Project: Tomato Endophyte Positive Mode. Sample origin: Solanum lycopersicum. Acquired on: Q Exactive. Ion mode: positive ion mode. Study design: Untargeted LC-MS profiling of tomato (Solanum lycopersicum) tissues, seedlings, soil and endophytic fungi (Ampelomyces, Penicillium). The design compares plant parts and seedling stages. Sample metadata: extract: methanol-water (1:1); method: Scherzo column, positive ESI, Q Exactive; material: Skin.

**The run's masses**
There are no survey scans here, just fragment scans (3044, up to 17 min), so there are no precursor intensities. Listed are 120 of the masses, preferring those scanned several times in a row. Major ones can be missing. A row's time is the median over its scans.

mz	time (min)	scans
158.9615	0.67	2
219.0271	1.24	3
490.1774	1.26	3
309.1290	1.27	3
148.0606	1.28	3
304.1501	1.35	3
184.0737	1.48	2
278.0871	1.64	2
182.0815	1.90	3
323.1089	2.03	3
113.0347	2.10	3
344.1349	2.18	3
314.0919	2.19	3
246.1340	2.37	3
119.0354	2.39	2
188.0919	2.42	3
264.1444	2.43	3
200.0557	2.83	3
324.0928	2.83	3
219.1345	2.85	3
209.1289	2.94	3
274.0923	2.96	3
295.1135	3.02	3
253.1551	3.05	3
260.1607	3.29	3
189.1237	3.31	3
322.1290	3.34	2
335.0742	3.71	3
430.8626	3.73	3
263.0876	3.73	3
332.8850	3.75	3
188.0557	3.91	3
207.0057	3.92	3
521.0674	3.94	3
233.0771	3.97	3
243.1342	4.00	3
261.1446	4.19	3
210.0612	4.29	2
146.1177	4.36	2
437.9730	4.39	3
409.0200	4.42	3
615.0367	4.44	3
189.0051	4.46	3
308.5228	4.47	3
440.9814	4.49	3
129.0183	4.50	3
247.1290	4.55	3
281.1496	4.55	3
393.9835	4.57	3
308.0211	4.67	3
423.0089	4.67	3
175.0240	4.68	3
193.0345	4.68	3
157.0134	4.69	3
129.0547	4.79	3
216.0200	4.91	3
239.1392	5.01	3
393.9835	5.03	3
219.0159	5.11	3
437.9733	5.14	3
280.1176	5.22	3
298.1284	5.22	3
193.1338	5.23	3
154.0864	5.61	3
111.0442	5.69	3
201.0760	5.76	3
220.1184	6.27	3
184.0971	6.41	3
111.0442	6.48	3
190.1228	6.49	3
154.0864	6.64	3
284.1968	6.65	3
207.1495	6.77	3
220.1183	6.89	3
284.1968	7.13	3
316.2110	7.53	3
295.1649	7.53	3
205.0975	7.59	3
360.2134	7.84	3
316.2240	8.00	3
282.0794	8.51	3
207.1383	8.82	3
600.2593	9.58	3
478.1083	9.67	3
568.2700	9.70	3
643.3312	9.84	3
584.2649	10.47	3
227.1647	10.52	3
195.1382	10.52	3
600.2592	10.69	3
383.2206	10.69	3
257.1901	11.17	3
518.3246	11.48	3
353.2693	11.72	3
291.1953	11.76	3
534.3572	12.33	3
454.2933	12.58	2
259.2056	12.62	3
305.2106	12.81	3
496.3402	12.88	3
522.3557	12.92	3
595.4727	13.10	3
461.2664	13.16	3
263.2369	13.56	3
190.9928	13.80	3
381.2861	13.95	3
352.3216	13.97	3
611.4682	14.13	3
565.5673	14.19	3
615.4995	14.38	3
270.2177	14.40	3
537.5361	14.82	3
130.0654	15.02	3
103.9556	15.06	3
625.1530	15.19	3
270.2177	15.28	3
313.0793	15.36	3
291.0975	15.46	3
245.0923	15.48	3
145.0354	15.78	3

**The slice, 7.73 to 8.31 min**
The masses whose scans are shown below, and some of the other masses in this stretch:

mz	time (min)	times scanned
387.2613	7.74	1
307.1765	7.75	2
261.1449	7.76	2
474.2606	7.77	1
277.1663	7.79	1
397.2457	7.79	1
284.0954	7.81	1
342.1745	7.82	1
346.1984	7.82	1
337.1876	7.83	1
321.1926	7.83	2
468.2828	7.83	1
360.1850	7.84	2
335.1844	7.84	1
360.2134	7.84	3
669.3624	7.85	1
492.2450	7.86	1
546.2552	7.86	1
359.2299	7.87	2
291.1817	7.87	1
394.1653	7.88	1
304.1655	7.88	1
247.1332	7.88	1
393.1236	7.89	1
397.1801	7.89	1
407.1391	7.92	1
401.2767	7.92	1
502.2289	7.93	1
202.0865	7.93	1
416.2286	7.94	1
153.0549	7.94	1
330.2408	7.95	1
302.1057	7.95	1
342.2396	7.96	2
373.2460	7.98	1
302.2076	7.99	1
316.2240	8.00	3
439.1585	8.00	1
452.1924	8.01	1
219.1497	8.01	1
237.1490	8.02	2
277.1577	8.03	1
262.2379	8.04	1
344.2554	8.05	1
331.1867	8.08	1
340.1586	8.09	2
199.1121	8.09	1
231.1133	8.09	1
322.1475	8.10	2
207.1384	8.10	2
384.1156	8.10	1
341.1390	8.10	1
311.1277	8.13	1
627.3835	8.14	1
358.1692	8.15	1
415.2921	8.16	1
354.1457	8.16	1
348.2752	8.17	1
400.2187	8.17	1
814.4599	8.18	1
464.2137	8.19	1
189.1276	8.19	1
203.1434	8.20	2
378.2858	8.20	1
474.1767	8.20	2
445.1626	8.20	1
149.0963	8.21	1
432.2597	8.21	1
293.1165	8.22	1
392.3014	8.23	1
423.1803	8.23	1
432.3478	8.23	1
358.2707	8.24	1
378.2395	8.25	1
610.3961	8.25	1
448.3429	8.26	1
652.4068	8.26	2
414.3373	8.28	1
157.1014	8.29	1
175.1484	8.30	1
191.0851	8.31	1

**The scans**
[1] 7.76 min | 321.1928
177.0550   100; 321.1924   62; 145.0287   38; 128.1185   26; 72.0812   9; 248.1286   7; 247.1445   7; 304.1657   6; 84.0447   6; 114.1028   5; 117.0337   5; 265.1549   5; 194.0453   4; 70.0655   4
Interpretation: Likely formula C16H24N4O3 ([M+H]+, ion C16H25N4O3+). Class: Cinnamic acids and derivatives.
Candidates for C16H24N4O3 [M+H]+, with the chance of each:
  CN=C(N)NCCCCNC(=O)C=Cc1ccc(O)c(OC)c1 (in silico) (0.20)
  something else (0.80)
Annotated peaks:
  70.0655 C4H8N+
  72.0812 C4H10N+
  84.0447 C4H6NO+
  114.1028 C5H12N3+
  117.0337 C8H5O+
  128.1185 C6H14N3+
  145.0287 C9H5O2+
  177.0550 C10H9O3+
  247.1445 C14H19N2O2+ loss of C2H6N2O
  248.1286 C14H18NO3+ loss of C2H7N3
  265.1549 C14H21N2O3+ loss of C2H4N2
  304.1657 C16H22N3O3+ loss of NH3
  321.1924 precursor

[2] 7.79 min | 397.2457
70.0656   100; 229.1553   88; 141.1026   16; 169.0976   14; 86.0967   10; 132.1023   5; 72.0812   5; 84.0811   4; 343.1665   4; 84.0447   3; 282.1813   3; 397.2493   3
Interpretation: Likely formula C19H32N4O5 ([M+H]+, ion C19H33N4O5+).
Candidates for C19H32N4O5 [M+H]+, with the chance of each:
  CCC(C)C(NC(=O)C1CCCN1C(=O)C(C)NC(=O)C1CCCN1)C(=O)O (in silico) (0.09)
  CC(C)CC(NC(=O)C1CCCN1C(=O)C(C)NC(=O)C1CCCN1)C(=O)O (in silico) (0.03)
  something else (0.88)
Annotated peaks:
  70.0656 C4H8N+
  72.0812 C4H10N+
  86.0967 C5H12N+
  132.1023 C6H14NO2+
  141.1026 C7H13N2O+
  169.0976 C8H13N2O2+
  229.1553 C11H21N2O3+
  397.2493 precursor

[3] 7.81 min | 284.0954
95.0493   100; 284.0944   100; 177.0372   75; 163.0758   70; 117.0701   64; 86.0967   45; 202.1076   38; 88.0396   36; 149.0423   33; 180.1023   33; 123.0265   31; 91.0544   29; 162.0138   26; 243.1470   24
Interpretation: Best ion formula, uncertain: C13H18NO4S+.
Annotated peaks:
  86.0967 C5H12N+
  88.0396 C3H6NO2+
  91.0544 C7H7+
  95.0493 C6H7O+
  117.0701 C9H9+
  123.0265 C7H7S+
  149.0423 C9H9S+
  162.0138 C9H6OS+•
  163.0758 C10H11O2+
  177.0372 C10H9OS+
  180.1023 C10H14NO2+
  202.1076 C9H16NO4+ loss of C4H2S
  284.0944 precursor

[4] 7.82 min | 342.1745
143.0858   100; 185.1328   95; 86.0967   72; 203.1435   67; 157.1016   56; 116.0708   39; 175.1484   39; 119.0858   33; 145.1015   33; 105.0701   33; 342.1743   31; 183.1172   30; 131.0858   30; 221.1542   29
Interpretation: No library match. Ranked ion formulas (unconfirmed): C17H28NO4S+, score 0.88. Under C17H28NO4S+: fragments: 221.1542 C14H21O2+, 203.1435 C14H19O+, 185.1328 C14H17+, 183.1172 C14H15+, 175.1484 C13H19+, 157.1016 C12H13+, 145.1015 C11H13+, 143.0858 C11H11+, 131.0858 C10H11+, 119.0858 C9H11+, 116.0708 C5H10NO2+, 105.0701 C8H9+, 86.0967 C5H12N+.

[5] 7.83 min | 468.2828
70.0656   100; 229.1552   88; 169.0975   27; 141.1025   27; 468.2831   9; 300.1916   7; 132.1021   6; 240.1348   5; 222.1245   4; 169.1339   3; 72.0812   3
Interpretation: Likely formula C22H37N5O6 ([M+H]+, ion C22H38N5O6+). Class: Polypeptides.
Candidates for C22H37N5O6 [M+H]+, with the chance of each:
  CC(C)CC(NC(=O)C1CCCN1C(=O)C(C)NC(=O)C1CCCN1C(=O)C(C)N)C(=O)O (in silico) (0.12)
  something else (0.88)
Annotated peaks:
  70.0656 C4H8N+
  132.1021 C6H14NO2+
  141.1025 C7H13N2O+
  169.0975 C8H13N2O2+
  229.1552 C11H21N2O3+
  240.1348 C11H18N3O3+
  300.1916 C14H26N3O4+
  468.2831 precursor

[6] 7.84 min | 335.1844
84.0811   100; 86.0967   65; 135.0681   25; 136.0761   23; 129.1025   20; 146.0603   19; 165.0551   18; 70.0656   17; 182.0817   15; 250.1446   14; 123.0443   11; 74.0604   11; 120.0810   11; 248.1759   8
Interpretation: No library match. No confident formula. Fragments with one fitting formula: 136.0761 C8H10NO+, 129.1025 C6H13N2O+, 123.0443 C7H7O2+, 120.0810 C8H10N+, 86.0967 C5H12N+, 84.0811 C5H10N+, 74.0604 C3H8NO+, 70.0656 C4H8N+. Often a marker: 136.0761 (tyrosine immonium), 86.0967 (leucine or isoleucine immonium), 84.0811 (lysine or pipecolate immonium); isomers are possible.

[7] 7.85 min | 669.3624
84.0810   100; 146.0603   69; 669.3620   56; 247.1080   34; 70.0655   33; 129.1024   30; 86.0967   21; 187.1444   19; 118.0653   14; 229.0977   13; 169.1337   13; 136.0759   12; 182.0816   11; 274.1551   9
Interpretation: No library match. No confident formula. Fragments with one fitting formula: 136.0759 C8H10NO+, 129.1024 C6H13N2O+, 118.0653 C8H8N+, 86.0967 C5H12N+, 84.0810 C5H10N+, 70.0655 C4H8N+. Often a marker: 86.0967 (leucine or isoleucine immonium), 84.0810 (lysine or pipecolate immonium), 70.0655 (proline immonium); isomers are possible.

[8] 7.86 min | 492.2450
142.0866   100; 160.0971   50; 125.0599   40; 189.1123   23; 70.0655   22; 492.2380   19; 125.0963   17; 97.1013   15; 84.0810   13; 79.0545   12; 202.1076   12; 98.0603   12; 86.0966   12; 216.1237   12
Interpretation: Best ion formula, uncertain: C23H34N5O7+. This spectrum alone may not be enough to confirm it.
Annotated peaks:
  70.0655 C4H8N+
  79.0545 C6H7+
  84.0810 C5H10N+
  86.0966 C5H12N+
  97.1013 C7H13+
  98.0603 C5H8NO+
  125.0599 C7H9O2+
  125.0963 C8H13O+
  142.0866 C7H12NO2+
  160.0971 C7H14NO3+
  189.1123 C9H17O4+
  202.1076 C9H16NO4+

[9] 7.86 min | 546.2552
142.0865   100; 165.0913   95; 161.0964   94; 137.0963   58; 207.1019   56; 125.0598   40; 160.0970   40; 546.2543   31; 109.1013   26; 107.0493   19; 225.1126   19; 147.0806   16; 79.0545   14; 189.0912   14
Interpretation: Ion formula C25H40NO12+; adduct and structure open.
Annotated peaks:
  79.0545 C6H7+
  107.0493 C7H7O+
  109.1013 C8H13+
  125.0598 C7H9O2+
  137.0963 C9H13O+
  142.0865 C7H12NO2+
  147.0806 C10H11O+
  160.0970 C7H14NO3+
  161.0964 C11H13O+
  165.0913 C10H13O2+
  189.0912 C12H13O2+
  207.1019 C12H15O3+
  225.1126 C12H17O4+
  546.2543 precursor

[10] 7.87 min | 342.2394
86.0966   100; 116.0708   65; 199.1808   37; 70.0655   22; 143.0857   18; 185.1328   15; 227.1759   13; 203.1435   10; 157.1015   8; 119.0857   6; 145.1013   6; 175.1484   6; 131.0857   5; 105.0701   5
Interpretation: Tentatively Ile-Ile-Pro, CCC(C)C(N)C(=O)NC(C(=O)N1CCCC1C(=O)O)C(C)CC or a related isomer (C17H31N3O4, [M+H]+). Class: Carboxylic acids and derivatives.
Candidates for C17H31N3O4 [M+H]+, with the chance of each:
  Ile-Ile-Pro, CCC(C)C(N)C(=O)NC(C(=O)N1CCCC1C(=O)O)C(C)CC (0.24)
  Ile-Leu-Pro, CCC(C)C(N)C(=O)NC(CC(C)C)C(=O)N1CCCC1C(=O)O (0.08)
  Leu-Ile-Pro, CCC(C)C(NC(=O)C(N)CC(C)C)C(=O)N1CCCC1C(=O)O (0.05)
  Leu-Leu-Pro, CC(C)CC(N)C(=O)NC(CC(C)C)C(=O)N1CCCC1C(=O)O (0.05)
  something else (0.58)
Annotated peaks:
  70.0655 C4H8N+
  86.0966 C5H12N+
  105.0701 C8H9+
  116.0708 C5H10NO2+
  119.0857 C9H11+
  131.0857 C10H11+
  143.0857 C11H11+
  145.1013 C11H13+
  157.1015 C12H13+
  175.1484 C13H19+
  185.1328 C14H17+
  199.1808 C11H23N2O+
  203.1435 C14H19O+
  227.1759 C12H23N2O2+

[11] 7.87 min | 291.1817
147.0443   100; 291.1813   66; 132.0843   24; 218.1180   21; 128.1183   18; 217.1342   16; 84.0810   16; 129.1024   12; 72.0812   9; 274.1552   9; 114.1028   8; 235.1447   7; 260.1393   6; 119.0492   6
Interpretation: Likely formula C15H22N4O2 ([M+H]+, ion C15H23N4O2+). Class: Cinnamic acids and derivatives.
Candidates for C15H22N4O2 [M+H]+, with the chance of each:
  CNC(=N)NCCCCNC(=O)C=Cc1ccc(O)cc1 (in silico) (0.16)
  N=C(N)NCCCCCNC(=O)C=Cc1ccc(O)cc1 (in silico) (0.03)
  something else (0.81)
Annotated peaks:
  72.0812 C4H10N+
  84.0810 C5H10N+
  114.1028 C5H12N3+
  119.0492 C8H7O+
  128.1183 C6H14N3+
  129.1024 C6H13N2O+
  147.0443 C9H7O2+
  217.1342 C13H17N2O+ loss of C2H6N2O
  218.1180 C13H16NO2+ loss of C2H7N3
  235.1447 C13H19N2O2+ loss of C2H4N2
  260.1393 C14H18N3O2+ loss of CH5N
  274.1552 C15H20N3O2+ loss of NH3
  291.1813 precursor

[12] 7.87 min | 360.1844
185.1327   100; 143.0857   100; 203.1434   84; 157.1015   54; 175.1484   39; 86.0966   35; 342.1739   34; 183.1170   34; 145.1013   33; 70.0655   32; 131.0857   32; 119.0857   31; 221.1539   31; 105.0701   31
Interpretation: Best ion formula, uncertain: C17H30NO5S+.
Annotated peaks:
  70.0655 C4H8N+
  86.0966 C5H12N+
  105.0701 C8H9+
  119.0857 C9H11+
  131.0857 C10H11+
  143.0857 C11H11+
  145.1013 C11H13+
  157.1015 C12H13+
  175.1484 C13H19+
  183.1170 C14H15+
  185.1327 C14H17+
  203.1434 C14H19O+
  221.1539 C14H21O2+
  342.1739 C17H28NO4S+ loss of H2O

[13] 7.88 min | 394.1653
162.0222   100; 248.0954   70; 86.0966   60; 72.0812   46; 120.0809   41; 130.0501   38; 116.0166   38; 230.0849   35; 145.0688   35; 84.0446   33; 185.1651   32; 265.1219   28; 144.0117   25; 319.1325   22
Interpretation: Tentatively NC(CCC(=O)NC(CSCCCCCO)C(=O)NCC(=O)O)C(=O)O or a related isomer (C15H27N3O7S, [M+H]+). Class: Carboxylic acids and derivatives.
Candidates for C15H27N3O7S [M+H]+, with the chance of each:
  NC(CCC(=O)NC(CSCCCCCO)C(=O)NCC(=O)O)C(=O)O (0.16)
  CC(C)(CCO)SCC(NC(=O)CCC(N)C(=O)O)C(=O)NCC(=O)O (0.08)
  CCCC(O)CSCC(NC(=O)CCC(N)C(=O)O)C(=O)NCC(=O)O (0.04)
  something else (0.72)
Annotated peaks:
  72.0812 C4H10N+
  84.0446 C4H6NO+
  86.0966 C5H12N+
  116.0166 C4H6NOS+
  120.0809 C8H10N+
  130.0501 C5H8NO3+
  144.0117 C5H6NO2S+
  145.0688 C7H13OS+
  162.0222 C5H8NO3S+
  185.1651 C10H21N2O+
  230.0849 C10H16NO3S+
  248.0954 C10H18NO4S+
  265.1219 C10H21N2O4S+
  319.1325 C13H23N2O5S+ loss of C2H5NO2

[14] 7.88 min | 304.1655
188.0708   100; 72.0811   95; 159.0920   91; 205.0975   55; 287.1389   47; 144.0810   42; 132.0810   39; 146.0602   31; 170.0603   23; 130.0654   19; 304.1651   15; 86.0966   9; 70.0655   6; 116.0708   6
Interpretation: Elutes with scan 1, and the two masses fit one molecule, C16H24N4O3, as [M+H]+ there and [M+H-NH3]+ here. From this scan alone: Formula C16H21N3O3, ion [M+H]+. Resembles Val-trp ([nH]1cc(CC(NC(=O)C(N)C(C)C)C(=O)O)c2ccccc12) but not peak for peak; possibly an isomer. Compound class: Carboxylic acids and derivatives.
Annotated peaks:
  70.0655 C4H8N+
  72.0811 C4H10N+
  86.0966 C5H12N+
  116.0708 C5H10NO2+
  130.0654 C9H8N+
  132.0810 C9H10N+
  144.0810 C10H10N+
  146.0602 C9H8NO+
  159.0920 C10H11N2+
  170.0603 C11H8NO+
  188.0708 C11H10NO2+
  205.0975 C11H13N2O2+ loss of C5H9NO
  287.1389 C16H19N2O3+ loss of NH3
  304.1651 precursor

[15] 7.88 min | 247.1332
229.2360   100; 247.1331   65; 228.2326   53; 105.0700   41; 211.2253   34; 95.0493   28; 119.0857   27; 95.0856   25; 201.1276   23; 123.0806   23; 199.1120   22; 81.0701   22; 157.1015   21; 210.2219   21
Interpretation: Ion formula C15H19O3+; adduct and structure open.
Annotated peaks:
  81.0701 C6H9+
  95.0493 C6H7O+
  95.0856 C7H11+
  105.0700 C8H9+
  119.0857 C9H11+
  123.0806 C8H11O+
  157.1015 C12H13+ loss of C3H6O3
  199.1120 C14H15O+ loss of CH4O2
  201.1276 C14H17O+ loss of CH2O2
  247.1331 precursor

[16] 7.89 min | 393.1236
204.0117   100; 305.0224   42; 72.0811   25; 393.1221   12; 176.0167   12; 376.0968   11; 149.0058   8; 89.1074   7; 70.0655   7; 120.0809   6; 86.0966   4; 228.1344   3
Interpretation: Best ion formula, uncertain: C17H21N4O5S+.
Annotated peaks:
  70.0655 C4H8N+
  72.0811 C4H10N+
  86.0966 C5H12N+
  89.1074 C4H13N2+
  120.0809 C8H10N+
  149.0058 C8H5OS+
  176.0167 C9H6NOS+
  204.0117 C10H6NO2S+
  305.0224 C13H9N2O5S+ loss of C4H12N2
  376.0968 C17H18N3O5S+ loss of NH3
  393.1221 precursor

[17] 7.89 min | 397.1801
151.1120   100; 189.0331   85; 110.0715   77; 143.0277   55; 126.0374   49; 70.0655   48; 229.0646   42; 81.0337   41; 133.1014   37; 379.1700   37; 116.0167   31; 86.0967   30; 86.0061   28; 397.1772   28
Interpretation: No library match. No confident formula. Precursor loses H2O to 379.1700. Fragments with one fitting formula: 151.1120 C10H15O+, 133.1014 C10H13+, 110.0715 C5H8N3+, 86.0967 C5H12N+, 81.0337 C5H5O+, 70.0655 C4H8N+. Often a marker: 110.0715 (histidine immonium), 86.0967 (leucine or isoleucine immonium), 70.0655 (proline immonium); isomers are possible.

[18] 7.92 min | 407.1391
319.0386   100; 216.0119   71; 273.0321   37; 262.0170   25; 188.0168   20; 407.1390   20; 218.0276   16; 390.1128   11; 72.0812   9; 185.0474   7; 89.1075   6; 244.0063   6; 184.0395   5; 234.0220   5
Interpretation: Likely formula C18H22N4O5S ([M+H]+, ion C18H23N4O5S+).
Annotated peaks:
  72.0812 C4H10N+
  89.1075 C4H13N2+
  188.0168 C10H6NOS+
  216.0119 C11H6NO2S+
  218.0276 C11H8NO2S+
  234.0220 C11H8NO3S+
  262.0170 C12H8NO4S+
  273.0321 C13H9N2O3S+
  319.0386 C14H11N2O5S+ loss of C4H12N2
  390.1128 C18H20N3O5S+ loss of NH3
  407.1390 precursor

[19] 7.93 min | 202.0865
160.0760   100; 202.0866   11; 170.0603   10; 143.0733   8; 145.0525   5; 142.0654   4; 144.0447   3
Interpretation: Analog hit: Indolelactic acid | O=C(O)C(O)Cc1c[nH]c2ccccc12 | [M+H-H2O]+ | delta +14.0157 | +CH2. Ion formula C12H12NO2+. The link is tentative.
Annotated peaks:
  142.0654 C10H8N+ loss of C2H4O2
  144.0447 C9H6NO+ loss of C3H6O
  160.0760 C10H10NO+ loss of C2H2O
  170.0603 C11H8NO+ loss of CH4O
  202.0866 precursor

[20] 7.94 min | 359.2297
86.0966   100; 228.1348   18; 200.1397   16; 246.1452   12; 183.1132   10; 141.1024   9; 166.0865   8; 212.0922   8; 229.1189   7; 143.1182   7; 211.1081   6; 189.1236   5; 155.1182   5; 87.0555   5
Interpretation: Tentatively Leu-Asn-Ile, CCC(C)C(NC(=O)C(CC(N)=O)NC(=O)C(N)CC(C)C)C(=O)O or a related isomer (C16H30N4O5, [M+H]+).
Candidates for C16H30N4O5 [M+H]+, with the chance of each:
  Leu-Asn-Ile, CCC(C)C(NC(=O)C(CC(N)=O)NC(=O)C(N)CC(C)C)C(=O)O (0.17)
  Ile-Asn-Ile, CCC(C)C(N)C(=O)NC(CC(N)=O)C(=O)NC(C(=O)O)C(C)CC (0.12)
  Ile-Asn-Leu, CCC(C)C(N)C(=O)NC(CC(N)=O)C(=O)NC(CC(C)C)C(=O)O (0.07)
  Leu-Asn-Leu, CC(C)CC(N)C(=O)NC(CC(N)=O)C(=O)NC(CC(C)C)C(=O)O (0.06)
  something else (0.58)
Annotated peaks:
  86.0966 C5H12N+
  87.0555 C3H7N2O+
  141.1024 C7H13N2O+
  143.1182 C7H15N2O+
  155.1182 C8H15N2O+
  166.0865 C9H12NO2+
  183.1132 C9H15N2O2+
  189.1236 C8H17N2O3+
  200.1397 C9H18N3O2+
  211.1081 C10H15N2O3+
  212.0922 C10H14NO4+
  228.1348 C10H18N3O3+
  229.1189 C10H17N2O4+
  246.1452 C10H20N3O4+

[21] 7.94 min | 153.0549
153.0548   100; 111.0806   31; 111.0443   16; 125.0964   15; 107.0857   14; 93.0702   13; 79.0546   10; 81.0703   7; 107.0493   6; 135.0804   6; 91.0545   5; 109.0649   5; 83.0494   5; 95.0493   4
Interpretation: Ion formula C8H9O3+; adduct and structure open.
Annotated peaks:
  79.0546 C6H7+ loss of C2H2O3
  81.0703 C6H9+ loss of C2O3
  83.0494 C5H7O+ loss of C3H2O2
  91.0545 C7H7+ loss of CH2O3
  95.0493 C6H7O+ loss of C2H2O2
  107.0493 C7H7O+ loss of CH2O2
  109.0649 C7H9O+ loss of CO2
  111.0443 C6H7O2+ loss of C2H2O
  153.0548 precursor

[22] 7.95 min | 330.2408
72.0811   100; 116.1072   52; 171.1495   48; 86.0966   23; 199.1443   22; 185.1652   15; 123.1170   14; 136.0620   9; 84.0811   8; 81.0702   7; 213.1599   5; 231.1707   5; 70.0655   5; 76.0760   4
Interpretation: Best ion formula, uncertain: C16H32N3O4+. This scan alone may not settle the call.
Candidates for C16H31N3O4 [M+H]+, with the chance of each:
  Val-Val-Leu, CC(C)CC(NC(=O)C(NC(=O)C(N)C(C)C)C(C)C)C(=O)O (0.13)
  Val-Val-Ile, CCC(C)C(NC(=O)C(NC(=O)C(N)C(C)C)C(C)C)C(=O)O (0.08)
  something else (0.79)
Annotated peaks:
  70.0655 C4H8N+
  72.0811 C4H10N+
  76.0760 C3H10NO+
  81.0702 C6H9+
  84.0811 C5H10N+
  86.0966 C5H12N+
  116.1072 C6H14NO+
  123.1170 C9H15+
  171.1495 C9H19N2O+
  185.1652 C10H21N2O+
  199.1443 C10H19N2O2+
  213.1599 C11H21N2O2+
  231.1707 C11H23N2O3+ loss of C5H9NO

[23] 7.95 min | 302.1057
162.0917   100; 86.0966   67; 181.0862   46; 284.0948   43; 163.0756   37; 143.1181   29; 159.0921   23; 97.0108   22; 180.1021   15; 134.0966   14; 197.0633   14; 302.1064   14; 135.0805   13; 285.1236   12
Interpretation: Best ion formula, uncertain: C13H20NO5S+. Class: Carboxylic acids and derivatives.
Annotated peaks:
  86.0966 C5H12N+
  97.0108 C5H5S+
  134.0966 C9H12N+
  135.0805 C9H11O+
  162.0917 C10H12NO+
  163.0756 C10H11O2+
  180.1021 C10H14NO2+
  181.0862 C10H13O3+
  197.0633 C10H13O2S+
  284.0948 C13H18NO4S+ loss of H2O
  302.1064 precursor

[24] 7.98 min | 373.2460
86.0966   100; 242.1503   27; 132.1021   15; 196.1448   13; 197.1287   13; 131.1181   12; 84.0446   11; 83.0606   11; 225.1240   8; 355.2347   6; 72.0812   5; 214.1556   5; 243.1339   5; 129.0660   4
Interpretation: Tentatively Gln-Leu-Ile, CCC(C)C(NC(=O)C(CC(C)C)NC(=O)C(N)CCC(N)=O)C(=O)O or a related isomer (C17H32N4O5, [M+H]+). Class: Carboxylic acids and derivatives.
Annotated peaks:
  72.0812 C4H10N+
  83.0606 C4H7N2+
  84.0446 C4H6NO+
  86.0966 C5H12N+
  129.0660 C5H9N2O2+
  131.1181 C6H15N2O+
  132.1021 C6H14NO2+
  196.1448 C10H18N3O+
  197.1287 C10H17N2O2+
  214.1556 C10H20N3O2+
  225.1240 C11H17N2O3+
  242.1503 C11H20N3O3+
  243.1339 C11H19N2O4+
  355.2347 C17H31N4O4+ loss of H2O

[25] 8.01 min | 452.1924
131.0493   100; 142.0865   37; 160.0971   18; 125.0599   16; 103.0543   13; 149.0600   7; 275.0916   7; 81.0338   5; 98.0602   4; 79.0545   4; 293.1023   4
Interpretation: Best ion formula, uncertain: C22H30NO9+.
Annotated peaks:
  79.0545 C6H7+
  81.0338 C5H5O+
  98.0602 C5H8NO+
  103.0543 C8H7+
  125.0599 C7H9O2+
  131.0493 C9H7O+
  142.0865 C7H12NO2+
  149.0600 C9H9O2+
  160.0971 C7H14NO3+
  275.0916 C15H15O5+
  293.1023 C15H17O6+

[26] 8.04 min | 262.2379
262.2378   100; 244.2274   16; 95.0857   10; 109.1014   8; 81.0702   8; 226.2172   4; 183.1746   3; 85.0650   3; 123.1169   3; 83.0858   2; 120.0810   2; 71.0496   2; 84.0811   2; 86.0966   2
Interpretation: Likely formula C14H31NO3 ([M+H]+, ion C14H32NO3+).
Annotated peaks:
  71.0496 C4H7O+
  81.0702 C6H9+
  83.0858 C6H11+
  84.0811 C5H10N+
  85.0650 C5H9O+
  86.0966 C5H12N+
  95.0857 C7H11+
  109.1014 C8H13+
  123.1169 C9H15+
  183.1746 C12H23O+
  226.2172 C14H28NO+ loss of 2 H2O
  244.2274 C14H30NO2+ loss of H2O
  262.2378 precursor

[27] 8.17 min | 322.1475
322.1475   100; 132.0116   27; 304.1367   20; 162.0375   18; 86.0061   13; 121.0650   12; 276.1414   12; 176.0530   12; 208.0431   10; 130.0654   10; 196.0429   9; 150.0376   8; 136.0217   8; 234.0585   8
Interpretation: Ion formula C17H24NO3S+; adduct and structure open. Class: Carboxylic acids and derivatives.
Annotated peaks:
  86.0061 C3H4NS+
  121.0650 C8H9O+
  130.0654 C9H8N+
  132.0116 C4H6NO2S+
  136.0217 C7H6NS+
  150.0376 C8H8NS+
  162.0375 C9H8NS+
  176.0530 C10H10NS+
  196.0429 C9H10NO2S+
  208.0431 C10H10NO2S+
  234.0585 C12H12NO2S+ loss of C5H12O
  276.1414 C16H22NOS+ loss of CH2O2
  304.1367 C17H22NO2S+ loss of H2O
  322.1475 precursor

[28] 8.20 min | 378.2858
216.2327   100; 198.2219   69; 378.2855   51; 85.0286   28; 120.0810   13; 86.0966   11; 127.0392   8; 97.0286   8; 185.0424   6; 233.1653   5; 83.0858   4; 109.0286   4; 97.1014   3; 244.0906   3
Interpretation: Best ion formula, uncertain: C19H40NO6+.
Annotated peaks:
  83.0858 C6H11+
  85.0286 C4H5O2+
  86.0966 C5H12N+
  97.0286 C5H5O2+
  109.0286 C6H5O2+
  120.0810 C8H10N+
  127.0392 C6H7O3+
  198.2219 C13H28N+
  216.2327 C13H30NO+
  378.2855 precursor

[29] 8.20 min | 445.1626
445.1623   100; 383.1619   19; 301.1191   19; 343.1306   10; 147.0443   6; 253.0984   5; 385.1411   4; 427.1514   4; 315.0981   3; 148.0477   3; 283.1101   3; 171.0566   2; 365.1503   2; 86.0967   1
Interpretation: Likely formula C17H30N2O8S ([M+Na]+, ion C17H30N2NaO8S+). Another ion of the same compound would help confirm this.
Annotated peaks:
  86.0967 C5H12N+
  147.0443 C9H7O2+
  171.0566 C5H12N2NaOS+
  253.0984 C10H18N2NaO2S+
  283.1101 C11H20N2NaO3S+
  315.0981 C11H20N2NaO5S+
  343.1306 C13H24N2NaO5S+
  365.1503 C16H26N2NaO4S+ loss of CH4O4
  383.1619 C16H28N2NaO5S+ loss of CH2O3
  385.1411 C15H26N2NaO6S+ loss of C2H4O2
  427.1514 C17H28N2NaO7S+ loss of H2O
  445.1623 precursor

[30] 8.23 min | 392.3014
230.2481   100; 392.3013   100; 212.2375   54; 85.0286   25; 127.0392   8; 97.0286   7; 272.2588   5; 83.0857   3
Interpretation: The ion is best explained as C20H42NO6+.
Annotated peaks:
  85.0286 C4H5O2+
  97.0286 C5H5O2+
  127.0392 C6H7O3+
  212.2375 C14H30N+
  230.2481 C14H32NO+
  272.2588 C16H34NO2+
  392.3013 precursor

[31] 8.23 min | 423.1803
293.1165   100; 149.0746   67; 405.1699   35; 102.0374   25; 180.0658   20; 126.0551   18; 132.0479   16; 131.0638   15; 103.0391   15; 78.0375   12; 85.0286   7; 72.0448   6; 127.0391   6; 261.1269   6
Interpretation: Comes out with scan 29, and together they fit one molecule, C17H30N2O8S, as [M+Na]+ there and [M+H]+ here. So this ion is probably C17H31N2O8S+.
Candidates for C17H30N2O8S [M+H]+, with the chance of each:
  CC(C)(CO)C(O)C(=O)NCCC(=O)NCCSC(=O)CC(O)CCC(=O)O (0.11)
  CC(O)(CC(=O)O)CC(=O)SCCNC(=O)CCNC(=O)C(O)C(C)(C)CO (in silico) (0.05)
  something else (0.84)
Annotated peaks:
  72.0448 C3H6NO+
  78.0375 C2H8NS+
  85.0286 C4H5O2+
  102.0374 C4H8NS+
  103.0391 C4H7O3+
  126.0551 C6H8NO2+
  127.0391 C6H7O3+
  131.0638 C5H11N2S+
  132.0479 C5H10NOS+
  149.0746 C5H13N2OS+
  180.0658 C9H10NO3+
  261.1269 C11H21N2O3S+
  293.1165 C11H21N2O5S+
  405.1699 C17H29N2O7S+ loss of H2O

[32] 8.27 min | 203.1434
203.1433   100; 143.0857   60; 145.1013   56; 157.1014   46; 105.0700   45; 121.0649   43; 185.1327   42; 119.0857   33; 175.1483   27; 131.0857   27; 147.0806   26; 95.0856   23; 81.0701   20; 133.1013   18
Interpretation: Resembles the [M+H-H2O]+ spectrum of 8a-methyl-3,5-dimethylidene-dodecahydronaphtho[2,3-b]furan-2-one (C=C1C(=O)OC2CC3(C)CCCC(=C)C3CC12, m/z 215.1430); the precursor differs by -C. That gives C14H19O+. The link is tentative.
Annotated peaks:
  81.0701 C6H9+
  95.0856 C7H11+
  105.0700 C8H9+ loss of C6H10O
  119.0857 C9H11+ loss of C5H8O
  121.0649 C8H9O+ loss of C6H10
  131.0857 C10H11+ loss of C4H8O
  133.1013 C10H13+ loss of C4H6O
  143.0857 C11H11+ loss of C3H8O
  145.1013 C11H13+ loss of C3H6O
  147.0806 C10H11O+ loss of C4H8
  157.1014 C12H13+ loss of C2H6O
  175.1483 C13H19+ loss of CO
  185.1327 C14H17+ loss of H2O
  203.1433 precursor

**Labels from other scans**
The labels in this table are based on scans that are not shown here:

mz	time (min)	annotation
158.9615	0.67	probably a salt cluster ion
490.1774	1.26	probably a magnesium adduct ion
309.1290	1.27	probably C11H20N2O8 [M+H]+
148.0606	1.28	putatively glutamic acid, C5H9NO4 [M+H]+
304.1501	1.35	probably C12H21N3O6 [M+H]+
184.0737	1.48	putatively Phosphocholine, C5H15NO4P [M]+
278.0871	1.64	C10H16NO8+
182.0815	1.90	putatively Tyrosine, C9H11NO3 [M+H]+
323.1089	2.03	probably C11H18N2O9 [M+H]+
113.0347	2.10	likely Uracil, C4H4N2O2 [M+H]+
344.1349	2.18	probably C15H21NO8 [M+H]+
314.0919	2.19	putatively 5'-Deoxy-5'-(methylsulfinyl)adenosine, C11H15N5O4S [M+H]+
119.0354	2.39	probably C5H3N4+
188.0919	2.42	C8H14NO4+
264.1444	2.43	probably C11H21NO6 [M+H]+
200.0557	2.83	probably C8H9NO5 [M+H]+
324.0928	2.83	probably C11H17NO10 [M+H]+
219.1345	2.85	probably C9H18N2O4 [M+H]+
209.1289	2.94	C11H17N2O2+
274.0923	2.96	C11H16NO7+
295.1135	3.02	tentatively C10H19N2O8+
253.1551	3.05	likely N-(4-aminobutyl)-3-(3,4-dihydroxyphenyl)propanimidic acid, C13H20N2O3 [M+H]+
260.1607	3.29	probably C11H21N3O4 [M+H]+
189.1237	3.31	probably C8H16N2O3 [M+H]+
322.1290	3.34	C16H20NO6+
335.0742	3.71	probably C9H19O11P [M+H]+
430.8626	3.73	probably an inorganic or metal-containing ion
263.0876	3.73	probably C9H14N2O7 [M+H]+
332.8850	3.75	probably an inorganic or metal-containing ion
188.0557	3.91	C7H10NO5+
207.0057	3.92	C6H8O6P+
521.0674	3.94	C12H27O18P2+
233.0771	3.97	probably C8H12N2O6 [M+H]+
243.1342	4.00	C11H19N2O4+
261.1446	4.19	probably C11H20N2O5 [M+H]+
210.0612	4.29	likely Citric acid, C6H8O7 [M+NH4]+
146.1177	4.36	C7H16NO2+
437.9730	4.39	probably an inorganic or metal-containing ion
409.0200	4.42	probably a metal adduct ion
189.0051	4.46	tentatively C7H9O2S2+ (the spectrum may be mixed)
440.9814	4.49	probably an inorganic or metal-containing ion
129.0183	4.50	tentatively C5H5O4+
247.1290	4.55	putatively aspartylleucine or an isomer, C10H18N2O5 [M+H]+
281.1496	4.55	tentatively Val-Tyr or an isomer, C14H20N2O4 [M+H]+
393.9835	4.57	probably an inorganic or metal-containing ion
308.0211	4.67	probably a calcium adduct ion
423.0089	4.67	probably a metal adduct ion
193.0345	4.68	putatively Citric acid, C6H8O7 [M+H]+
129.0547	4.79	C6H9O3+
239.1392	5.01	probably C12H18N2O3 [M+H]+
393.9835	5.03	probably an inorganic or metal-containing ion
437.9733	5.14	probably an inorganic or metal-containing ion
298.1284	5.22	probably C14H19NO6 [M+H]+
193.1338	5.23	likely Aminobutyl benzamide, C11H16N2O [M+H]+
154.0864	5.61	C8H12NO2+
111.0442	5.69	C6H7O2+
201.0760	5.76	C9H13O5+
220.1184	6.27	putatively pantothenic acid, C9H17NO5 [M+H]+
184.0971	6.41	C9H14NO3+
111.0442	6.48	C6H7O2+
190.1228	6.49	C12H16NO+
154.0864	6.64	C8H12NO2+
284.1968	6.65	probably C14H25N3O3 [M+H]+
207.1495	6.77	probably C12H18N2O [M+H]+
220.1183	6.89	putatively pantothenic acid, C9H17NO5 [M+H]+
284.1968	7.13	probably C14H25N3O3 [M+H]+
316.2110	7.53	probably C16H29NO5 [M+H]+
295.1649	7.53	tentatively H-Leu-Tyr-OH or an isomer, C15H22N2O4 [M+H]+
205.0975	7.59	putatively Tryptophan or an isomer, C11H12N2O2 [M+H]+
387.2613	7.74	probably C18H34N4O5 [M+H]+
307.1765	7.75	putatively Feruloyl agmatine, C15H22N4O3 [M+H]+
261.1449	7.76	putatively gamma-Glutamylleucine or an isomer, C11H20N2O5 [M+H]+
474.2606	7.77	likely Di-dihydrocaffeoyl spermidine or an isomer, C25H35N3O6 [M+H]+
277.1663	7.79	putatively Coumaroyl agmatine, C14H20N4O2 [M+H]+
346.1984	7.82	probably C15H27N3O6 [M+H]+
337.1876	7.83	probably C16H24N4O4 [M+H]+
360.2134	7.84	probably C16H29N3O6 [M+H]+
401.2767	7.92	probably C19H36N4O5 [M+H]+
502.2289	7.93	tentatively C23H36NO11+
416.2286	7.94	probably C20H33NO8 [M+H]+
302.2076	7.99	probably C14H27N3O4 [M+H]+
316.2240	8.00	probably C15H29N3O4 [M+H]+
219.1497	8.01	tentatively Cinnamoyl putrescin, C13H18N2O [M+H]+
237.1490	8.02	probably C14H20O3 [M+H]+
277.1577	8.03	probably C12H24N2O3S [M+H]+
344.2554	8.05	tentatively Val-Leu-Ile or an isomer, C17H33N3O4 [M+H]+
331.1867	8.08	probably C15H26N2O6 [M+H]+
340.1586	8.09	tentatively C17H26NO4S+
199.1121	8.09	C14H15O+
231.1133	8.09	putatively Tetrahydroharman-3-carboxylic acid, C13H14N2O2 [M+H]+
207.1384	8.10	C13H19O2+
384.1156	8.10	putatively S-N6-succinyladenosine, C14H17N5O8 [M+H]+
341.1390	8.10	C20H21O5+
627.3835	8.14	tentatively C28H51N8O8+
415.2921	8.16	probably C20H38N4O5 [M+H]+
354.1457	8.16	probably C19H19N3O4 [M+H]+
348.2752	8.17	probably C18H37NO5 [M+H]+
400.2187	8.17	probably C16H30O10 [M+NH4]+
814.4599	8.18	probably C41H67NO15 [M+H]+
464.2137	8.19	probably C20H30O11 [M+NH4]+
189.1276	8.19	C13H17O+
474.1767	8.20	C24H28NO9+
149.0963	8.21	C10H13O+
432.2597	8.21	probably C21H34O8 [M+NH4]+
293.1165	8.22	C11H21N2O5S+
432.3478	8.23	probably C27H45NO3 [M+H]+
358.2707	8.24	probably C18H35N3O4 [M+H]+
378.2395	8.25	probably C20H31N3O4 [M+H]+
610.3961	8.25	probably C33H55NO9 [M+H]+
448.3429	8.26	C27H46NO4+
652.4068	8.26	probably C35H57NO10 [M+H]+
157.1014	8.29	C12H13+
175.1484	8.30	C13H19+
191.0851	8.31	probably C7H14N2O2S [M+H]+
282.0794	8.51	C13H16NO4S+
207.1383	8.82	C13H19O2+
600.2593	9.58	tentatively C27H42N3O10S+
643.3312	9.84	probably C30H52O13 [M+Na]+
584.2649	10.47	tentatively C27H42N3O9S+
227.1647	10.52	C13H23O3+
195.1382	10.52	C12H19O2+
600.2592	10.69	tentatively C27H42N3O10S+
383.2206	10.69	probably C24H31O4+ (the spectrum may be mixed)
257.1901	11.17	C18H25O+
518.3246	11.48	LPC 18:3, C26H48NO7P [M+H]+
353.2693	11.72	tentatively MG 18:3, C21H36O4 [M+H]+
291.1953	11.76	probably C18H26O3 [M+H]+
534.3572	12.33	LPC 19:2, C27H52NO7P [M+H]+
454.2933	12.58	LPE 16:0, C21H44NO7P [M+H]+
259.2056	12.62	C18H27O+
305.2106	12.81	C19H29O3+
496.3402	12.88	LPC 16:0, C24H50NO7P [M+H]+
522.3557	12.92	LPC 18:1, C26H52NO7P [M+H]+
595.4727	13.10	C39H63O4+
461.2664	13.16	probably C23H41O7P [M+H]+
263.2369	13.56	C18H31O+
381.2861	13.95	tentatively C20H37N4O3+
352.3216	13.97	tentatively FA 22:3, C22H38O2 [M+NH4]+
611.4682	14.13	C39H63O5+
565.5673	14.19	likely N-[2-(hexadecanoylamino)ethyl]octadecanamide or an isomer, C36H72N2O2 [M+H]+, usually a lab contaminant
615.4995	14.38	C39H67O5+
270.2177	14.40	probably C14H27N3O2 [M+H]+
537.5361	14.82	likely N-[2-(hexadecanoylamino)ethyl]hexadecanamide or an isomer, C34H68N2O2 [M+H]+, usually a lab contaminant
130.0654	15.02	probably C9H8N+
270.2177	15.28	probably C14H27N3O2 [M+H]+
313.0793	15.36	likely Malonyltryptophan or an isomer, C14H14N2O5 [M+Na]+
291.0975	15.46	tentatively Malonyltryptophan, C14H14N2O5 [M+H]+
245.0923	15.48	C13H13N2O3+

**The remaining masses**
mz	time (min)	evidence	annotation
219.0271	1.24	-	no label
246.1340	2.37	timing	probably [M+H-H2O]+ of the molecule that gives 264.1444 (C11H21NO6)
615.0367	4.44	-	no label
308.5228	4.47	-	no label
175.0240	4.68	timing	probably [M+H-H2O]+ of the molecule that gives 193.0345 (putatively Citric acid)
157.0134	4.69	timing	probably [M+H-2H2O]+ of the molecule that gives 193.0345 (putatively Citric acid)
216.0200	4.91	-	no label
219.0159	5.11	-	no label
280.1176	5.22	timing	probably [M+H-H2O]+ of the molecule that gives 298.1284 (C14H19NO6)
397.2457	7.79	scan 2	probably C19H32N4O5 [M+H]+
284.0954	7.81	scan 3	tentatively C13H18NO4S+
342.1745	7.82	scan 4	no label
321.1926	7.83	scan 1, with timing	probably [M+NH4]+ of the molecule that gives 304.1655 (tentatively Val-trp or an isomer)
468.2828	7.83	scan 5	probably C22H37N5O6 [M+H]+
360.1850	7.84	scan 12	tentatively C17H30NO5S+
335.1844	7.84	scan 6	no label
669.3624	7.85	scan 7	no label
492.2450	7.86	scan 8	tentatively C23H34N5O7+
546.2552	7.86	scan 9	C25H40NO12+
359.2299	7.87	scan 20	tentatively Leu-Asn-Ile or an isomer, C16H30N4O5 [M+H]+
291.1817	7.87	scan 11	probably C15H22N4O2 [M+H]+
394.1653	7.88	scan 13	tentatively NC(CCC(=O)NC(CSCCCCCO)C(=O)NCC(=O)O)C(=O)O or an isomer, C15H27N3O7S [M+H]+
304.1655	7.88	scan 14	tentatively Val-trp or an isomer, C16H21N3O3 [M+H]+
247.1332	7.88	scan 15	C15H19O3+
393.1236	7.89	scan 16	tentatively C17H21N4O5S+
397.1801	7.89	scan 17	no label
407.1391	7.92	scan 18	probably C18H22N4O5S [M+H]+
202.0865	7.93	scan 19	C12H12NO2+
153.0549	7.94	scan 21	C8H9O3+
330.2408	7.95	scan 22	tentatively C16H32N3O4+
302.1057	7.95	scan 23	tentatively C13H20NO5S+
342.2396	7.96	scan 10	tentatively Ile-Ile-Pro or an isomer, C17H31N3O4 [M+H]+
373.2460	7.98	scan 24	tentatively Gln-Leu-Ile or an isomer, C17H32N4O5 [M+H]+
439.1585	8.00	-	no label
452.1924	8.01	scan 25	tentatively C22H30NO9+
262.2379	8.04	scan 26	probably C14H31NO3 [M+H]+
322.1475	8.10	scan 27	C17H24NO3S+
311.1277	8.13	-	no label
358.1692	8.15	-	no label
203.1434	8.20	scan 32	C14H19O+
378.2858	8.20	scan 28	tentatively C19H40NO6+
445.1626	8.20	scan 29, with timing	probably [M+Na]+ of the molecule that gives 423.1803 (C17H30N2O8S)
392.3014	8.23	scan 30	C20H42NO6+
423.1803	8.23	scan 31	probably C17H30N2O8S [M+H]+
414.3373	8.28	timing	probably [M+H-H2O]+ of the molecule that gives 432.3478 (C27H45NO3)
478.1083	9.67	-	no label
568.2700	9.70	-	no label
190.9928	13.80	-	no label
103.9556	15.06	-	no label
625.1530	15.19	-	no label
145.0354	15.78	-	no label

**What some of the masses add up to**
- At 2.43 min, 2 masses probably come from one molecule, C11H21NO6: 264.1444 [M+H]+ and 246.1340 [M+H-H2O]+.
- At 4.68 min, 3 masses probably come from one molecule, putatively Citric acid (C6H8O7): 193.0345 [M+H]+, 175.0240 [M+H-H2O]+ and 157.0134 [M+H-2H2O]+.
- At 5.22 min, 2 masses probably come from one molecule, C14H19NO6: 298.1284 [M+H]+ and 280.1176 [M+H-H2O]+.
- At 7.88 min, 2 masses probably come from one molecule, tentatively Val-trp or an isomer (C16H21N3O3): 304.1655 [M+H]+ and 321.1926 [M+NH4]+.
- At 8.23 min, 2 masses probably come from one molecule, C17H30N2O8S: 423.1803 [M+H]+ and 445.1626 [M+Na]+.
- At 8.23 min, 2 masses probably come from one molecule, C27H45NO3: 432.3478 [M+H]+ and 414.3373 [M+H-H2O]+.